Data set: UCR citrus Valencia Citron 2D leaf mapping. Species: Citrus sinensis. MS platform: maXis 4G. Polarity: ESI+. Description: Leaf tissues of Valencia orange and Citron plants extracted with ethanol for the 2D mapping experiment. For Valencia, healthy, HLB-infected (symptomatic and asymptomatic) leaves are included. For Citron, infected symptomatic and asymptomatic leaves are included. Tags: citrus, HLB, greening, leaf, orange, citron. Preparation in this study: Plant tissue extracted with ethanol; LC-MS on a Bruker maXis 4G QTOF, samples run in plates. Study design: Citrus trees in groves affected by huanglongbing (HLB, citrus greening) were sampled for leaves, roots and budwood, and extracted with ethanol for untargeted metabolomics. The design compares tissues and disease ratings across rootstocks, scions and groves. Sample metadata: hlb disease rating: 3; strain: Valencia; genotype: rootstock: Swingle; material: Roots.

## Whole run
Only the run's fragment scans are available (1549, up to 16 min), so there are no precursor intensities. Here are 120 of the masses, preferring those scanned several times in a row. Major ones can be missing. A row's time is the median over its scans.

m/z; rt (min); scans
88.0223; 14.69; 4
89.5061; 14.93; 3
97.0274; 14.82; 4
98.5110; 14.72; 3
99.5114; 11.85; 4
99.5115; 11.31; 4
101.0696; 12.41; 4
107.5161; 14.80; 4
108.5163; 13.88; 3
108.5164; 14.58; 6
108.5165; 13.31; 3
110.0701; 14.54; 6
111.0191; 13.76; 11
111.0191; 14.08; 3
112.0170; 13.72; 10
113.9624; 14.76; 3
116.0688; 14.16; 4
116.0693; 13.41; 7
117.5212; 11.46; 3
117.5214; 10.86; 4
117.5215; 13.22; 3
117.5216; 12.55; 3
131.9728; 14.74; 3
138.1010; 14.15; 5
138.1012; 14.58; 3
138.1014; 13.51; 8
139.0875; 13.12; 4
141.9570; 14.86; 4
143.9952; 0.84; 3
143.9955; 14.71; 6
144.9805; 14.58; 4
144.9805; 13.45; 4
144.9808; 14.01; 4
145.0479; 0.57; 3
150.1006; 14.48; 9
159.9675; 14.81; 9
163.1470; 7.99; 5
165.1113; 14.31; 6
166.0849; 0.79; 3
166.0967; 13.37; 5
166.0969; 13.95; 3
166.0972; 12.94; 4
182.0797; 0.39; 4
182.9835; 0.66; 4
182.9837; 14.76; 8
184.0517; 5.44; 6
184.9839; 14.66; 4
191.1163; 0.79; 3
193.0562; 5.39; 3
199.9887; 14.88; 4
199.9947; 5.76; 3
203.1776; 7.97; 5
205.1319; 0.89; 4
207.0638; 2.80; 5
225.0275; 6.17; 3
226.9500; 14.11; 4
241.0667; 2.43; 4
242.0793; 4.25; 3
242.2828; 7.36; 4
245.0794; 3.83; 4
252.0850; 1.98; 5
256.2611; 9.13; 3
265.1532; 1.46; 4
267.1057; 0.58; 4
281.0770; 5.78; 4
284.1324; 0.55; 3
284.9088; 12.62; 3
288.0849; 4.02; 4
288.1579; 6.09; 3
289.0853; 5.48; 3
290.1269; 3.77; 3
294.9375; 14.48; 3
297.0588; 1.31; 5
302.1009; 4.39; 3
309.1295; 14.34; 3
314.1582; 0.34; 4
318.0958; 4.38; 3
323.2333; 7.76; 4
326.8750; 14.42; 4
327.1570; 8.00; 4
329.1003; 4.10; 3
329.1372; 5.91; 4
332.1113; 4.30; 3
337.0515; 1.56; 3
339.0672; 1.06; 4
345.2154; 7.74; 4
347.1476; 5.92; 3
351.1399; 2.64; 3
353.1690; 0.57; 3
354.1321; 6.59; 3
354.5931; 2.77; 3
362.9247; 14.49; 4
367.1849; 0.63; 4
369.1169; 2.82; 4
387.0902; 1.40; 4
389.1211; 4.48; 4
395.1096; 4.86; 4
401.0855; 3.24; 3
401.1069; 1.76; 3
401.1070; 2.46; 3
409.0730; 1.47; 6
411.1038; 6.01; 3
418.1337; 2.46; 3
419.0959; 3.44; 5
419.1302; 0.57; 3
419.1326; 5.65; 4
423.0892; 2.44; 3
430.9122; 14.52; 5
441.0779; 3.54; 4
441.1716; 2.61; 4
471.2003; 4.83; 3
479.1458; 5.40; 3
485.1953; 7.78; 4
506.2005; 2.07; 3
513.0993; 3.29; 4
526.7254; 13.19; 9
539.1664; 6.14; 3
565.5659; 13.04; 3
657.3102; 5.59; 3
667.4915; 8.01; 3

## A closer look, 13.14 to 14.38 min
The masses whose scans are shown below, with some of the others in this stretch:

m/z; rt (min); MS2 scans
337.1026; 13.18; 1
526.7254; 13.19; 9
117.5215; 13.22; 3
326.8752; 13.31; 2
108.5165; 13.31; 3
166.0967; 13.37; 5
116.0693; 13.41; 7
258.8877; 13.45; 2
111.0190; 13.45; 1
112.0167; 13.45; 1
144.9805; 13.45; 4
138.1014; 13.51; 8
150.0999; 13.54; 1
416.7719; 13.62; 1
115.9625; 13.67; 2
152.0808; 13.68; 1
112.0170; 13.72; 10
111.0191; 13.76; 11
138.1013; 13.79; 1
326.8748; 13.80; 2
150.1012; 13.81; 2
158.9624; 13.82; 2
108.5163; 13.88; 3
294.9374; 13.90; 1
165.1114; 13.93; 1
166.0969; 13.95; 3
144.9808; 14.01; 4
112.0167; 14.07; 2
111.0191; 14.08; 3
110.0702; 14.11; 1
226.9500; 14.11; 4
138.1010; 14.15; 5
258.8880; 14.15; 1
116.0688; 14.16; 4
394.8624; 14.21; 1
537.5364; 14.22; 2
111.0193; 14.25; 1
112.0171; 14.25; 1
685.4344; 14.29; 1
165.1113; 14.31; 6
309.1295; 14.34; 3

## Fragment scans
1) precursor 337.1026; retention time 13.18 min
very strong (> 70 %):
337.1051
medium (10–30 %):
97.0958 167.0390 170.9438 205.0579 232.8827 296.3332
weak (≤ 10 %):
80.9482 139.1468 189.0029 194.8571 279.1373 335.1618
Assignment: Losses from the precursor: C5H8O4 to 205.0579. Low-mass fragments fit 139.1468 C10H19+. No formula scored well. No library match.

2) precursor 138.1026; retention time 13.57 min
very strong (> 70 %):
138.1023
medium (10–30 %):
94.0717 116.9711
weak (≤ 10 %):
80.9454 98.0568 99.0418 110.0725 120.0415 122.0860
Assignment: Composition C7H12N3+; not identified further. This scan alone may not settle the call.

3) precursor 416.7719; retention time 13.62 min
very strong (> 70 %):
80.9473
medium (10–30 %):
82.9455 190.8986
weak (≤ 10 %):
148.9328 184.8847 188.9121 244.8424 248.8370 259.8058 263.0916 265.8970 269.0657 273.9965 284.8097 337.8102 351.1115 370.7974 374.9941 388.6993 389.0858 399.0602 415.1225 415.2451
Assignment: Reads as inorganic or metal-containing ion. This scan alone may not settle the call.

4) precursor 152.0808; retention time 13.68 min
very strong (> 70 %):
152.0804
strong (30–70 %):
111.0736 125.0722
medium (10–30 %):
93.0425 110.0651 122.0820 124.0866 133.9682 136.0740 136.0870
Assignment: Ion formula probably C7H10N3O+. This scan alone may not settle the call.

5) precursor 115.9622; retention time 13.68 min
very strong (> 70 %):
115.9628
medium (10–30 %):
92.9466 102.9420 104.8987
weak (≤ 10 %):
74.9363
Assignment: Reads as inorganic or metal-containing ion. This scan alone may not settle the call.

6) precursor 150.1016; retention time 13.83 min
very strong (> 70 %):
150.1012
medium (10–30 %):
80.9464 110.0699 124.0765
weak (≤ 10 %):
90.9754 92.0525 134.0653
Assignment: Composition C8H12N3+; not identified further. This scan alone may not settle the call.

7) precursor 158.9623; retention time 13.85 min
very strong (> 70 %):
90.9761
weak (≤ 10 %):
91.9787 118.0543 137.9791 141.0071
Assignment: Reads as salt cluster ion. This scan alone may not settle the call.

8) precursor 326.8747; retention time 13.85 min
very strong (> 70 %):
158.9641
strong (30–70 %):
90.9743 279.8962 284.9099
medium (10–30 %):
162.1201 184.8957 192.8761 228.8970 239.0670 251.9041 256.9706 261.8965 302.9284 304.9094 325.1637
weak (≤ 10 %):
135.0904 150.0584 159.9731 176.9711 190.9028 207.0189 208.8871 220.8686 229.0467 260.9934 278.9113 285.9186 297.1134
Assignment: Likely salt cluster ion: C2H6O6Cl2Na4K+. This scan alone may not settle the call.

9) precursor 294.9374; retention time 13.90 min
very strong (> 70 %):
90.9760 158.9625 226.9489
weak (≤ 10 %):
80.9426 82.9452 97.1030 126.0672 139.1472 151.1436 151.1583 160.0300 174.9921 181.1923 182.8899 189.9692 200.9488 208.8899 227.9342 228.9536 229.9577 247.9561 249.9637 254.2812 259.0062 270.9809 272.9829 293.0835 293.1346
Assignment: Reads as salt cluster ion.

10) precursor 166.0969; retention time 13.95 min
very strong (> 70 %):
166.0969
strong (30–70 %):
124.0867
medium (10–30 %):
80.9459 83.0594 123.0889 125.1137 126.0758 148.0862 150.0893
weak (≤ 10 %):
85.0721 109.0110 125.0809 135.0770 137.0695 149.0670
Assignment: Composition C8H12N3O+; not identified further. This scan alone may not settle the call.

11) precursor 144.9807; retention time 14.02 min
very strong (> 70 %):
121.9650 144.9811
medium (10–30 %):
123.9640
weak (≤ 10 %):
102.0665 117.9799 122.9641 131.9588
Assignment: Reads as inorganic or metal-containing ion.

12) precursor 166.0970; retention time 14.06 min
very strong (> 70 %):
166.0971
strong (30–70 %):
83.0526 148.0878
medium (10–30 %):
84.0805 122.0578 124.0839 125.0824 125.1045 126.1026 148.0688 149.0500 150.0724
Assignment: Composition C8H12N3O+; not identified further. This scan alone may not settle the call.

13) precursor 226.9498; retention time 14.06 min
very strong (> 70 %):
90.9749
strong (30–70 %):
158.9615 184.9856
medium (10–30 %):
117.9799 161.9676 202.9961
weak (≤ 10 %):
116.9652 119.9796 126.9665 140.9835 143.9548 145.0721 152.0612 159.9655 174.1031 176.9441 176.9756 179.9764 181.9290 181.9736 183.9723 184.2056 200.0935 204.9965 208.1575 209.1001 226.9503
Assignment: Reads as salt cluster ion.

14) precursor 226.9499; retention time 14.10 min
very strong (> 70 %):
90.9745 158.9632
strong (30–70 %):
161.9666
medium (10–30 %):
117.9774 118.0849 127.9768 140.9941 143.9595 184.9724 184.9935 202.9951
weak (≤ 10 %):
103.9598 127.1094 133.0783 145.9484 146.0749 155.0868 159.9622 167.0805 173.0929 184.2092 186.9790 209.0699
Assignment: Reads as salt cluster ion. This scan alone may not settle the call.

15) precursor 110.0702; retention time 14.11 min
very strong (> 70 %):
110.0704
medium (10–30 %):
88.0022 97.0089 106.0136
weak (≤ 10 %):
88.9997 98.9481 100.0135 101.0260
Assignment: Composition C5H8N3+; not identified further. This scan alone may not settle the call.

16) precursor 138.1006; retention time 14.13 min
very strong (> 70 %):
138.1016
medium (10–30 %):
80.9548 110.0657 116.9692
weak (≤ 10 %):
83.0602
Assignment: Ion formula probably C7H12N3+.

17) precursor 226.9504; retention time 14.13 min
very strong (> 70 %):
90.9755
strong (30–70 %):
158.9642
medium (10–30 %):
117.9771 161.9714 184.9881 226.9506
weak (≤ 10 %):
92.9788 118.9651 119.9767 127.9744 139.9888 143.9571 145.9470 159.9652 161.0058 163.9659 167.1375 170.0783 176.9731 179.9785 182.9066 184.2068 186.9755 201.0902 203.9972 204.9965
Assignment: Reads as salt cluster ion.

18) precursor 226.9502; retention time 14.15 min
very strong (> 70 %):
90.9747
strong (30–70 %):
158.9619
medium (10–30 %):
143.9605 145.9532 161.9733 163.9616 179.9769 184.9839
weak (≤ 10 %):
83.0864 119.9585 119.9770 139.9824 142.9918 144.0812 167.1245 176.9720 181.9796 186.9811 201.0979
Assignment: Reads as salt cluster ion.

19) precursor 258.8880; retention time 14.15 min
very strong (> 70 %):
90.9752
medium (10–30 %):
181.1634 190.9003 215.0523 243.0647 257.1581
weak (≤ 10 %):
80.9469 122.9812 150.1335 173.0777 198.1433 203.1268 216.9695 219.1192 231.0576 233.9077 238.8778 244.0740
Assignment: Likely salt cluster ion: CH5O4Cl2Na3K+. This scan alone may not settle the call.

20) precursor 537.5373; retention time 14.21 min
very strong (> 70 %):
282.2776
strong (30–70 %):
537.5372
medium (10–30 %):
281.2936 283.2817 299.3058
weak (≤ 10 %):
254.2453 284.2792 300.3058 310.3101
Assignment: Tentatively N-[2-(hexadecanoylamino)ethyl]hexadecanamide, CCCCCCCCCCCCCCCC(=O)NCCNC(=O)CCCCCCCCCCCCCCC or a related isomer (C34H68N2O2, [M+H]+). Likely class: Fatty Acyls.
Assigned peaks:
281.2936 = C18H37N2+
282.2776 = C18H36NO+
299.3058 = C18H39N2O+

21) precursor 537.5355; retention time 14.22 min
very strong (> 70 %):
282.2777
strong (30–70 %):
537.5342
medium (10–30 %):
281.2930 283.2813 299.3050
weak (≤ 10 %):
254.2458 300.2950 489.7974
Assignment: Tentatively N-[2-(hexadecanoylamino)ethyl]hexadecanamide, CCCCCCCCCCCCCCCC(=O)NCCNC(=O)CCCCCCCCCCCCCCC or a related isomer (C34H68N2O2, [M+H]+). Likely class: Fatty Acyls.
Assigned peaks:
281.2930 = C18H37N2+
282.2777 = C18H36NO+
299.3050 = C18H39N2O+
537.5342 = C34H69N2O2+ precursor

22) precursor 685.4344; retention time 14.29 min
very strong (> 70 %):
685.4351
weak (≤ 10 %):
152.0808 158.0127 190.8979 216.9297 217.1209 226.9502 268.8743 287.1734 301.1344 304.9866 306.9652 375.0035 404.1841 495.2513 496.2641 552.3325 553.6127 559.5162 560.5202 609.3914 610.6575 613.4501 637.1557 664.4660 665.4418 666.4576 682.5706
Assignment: Composition C42H63NaO4P+; not identified further. Another ion of the same compound would help confirm this.

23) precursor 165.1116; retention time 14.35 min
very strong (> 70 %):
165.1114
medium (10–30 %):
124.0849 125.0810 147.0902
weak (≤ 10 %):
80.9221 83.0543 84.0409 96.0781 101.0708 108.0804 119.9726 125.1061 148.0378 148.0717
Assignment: Low-mass fragments fit 108.0804 C7H10N+. No formula scored well. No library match.

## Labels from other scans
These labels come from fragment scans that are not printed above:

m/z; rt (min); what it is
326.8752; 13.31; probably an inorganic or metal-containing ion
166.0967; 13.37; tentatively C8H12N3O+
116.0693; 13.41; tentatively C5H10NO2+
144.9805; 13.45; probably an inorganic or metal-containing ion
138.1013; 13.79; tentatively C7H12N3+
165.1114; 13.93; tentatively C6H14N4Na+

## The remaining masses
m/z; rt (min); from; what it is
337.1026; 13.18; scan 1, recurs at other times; unknown (perhaps background, or a peak's tail)
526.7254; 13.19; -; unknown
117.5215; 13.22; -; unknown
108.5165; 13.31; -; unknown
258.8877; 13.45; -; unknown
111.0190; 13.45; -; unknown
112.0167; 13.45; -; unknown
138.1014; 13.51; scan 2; probably C7H12N3+
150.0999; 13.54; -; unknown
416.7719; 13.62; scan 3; probably an inorganic or metal-containing ion
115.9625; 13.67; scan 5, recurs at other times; probably an inorganic or metal-containing ion (perhaps background, or a peak's tail)
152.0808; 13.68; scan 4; tentatively C7H10N3O+
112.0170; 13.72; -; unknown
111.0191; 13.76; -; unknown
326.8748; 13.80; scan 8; probably a salt cluster ion
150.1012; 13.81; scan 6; probably C8H12N3+
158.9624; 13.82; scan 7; probably a salt cluster ion
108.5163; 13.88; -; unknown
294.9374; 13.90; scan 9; probably a salt cluster ion
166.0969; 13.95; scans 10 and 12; probably C8H12N3O+
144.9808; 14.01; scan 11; probably an inorganic or metal-containing ion
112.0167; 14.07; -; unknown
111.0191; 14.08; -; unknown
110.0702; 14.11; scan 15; probably C5H8N3+
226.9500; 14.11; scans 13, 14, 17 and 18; probably a salt cluster ion
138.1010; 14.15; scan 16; tentatively C7H12N3+
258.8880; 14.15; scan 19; probably a salt cluster ion
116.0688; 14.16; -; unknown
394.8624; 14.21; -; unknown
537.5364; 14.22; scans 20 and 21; tentatively N-[2-(hexadecanoylamino)ethyl]hexadecanamide or an isomer, C34H68N2O2 [M+H]+, usually a lab contaminant
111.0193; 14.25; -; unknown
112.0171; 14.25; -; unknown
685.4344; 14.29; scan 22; probably C42H63NaO4P+
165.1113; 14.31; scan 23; unknown
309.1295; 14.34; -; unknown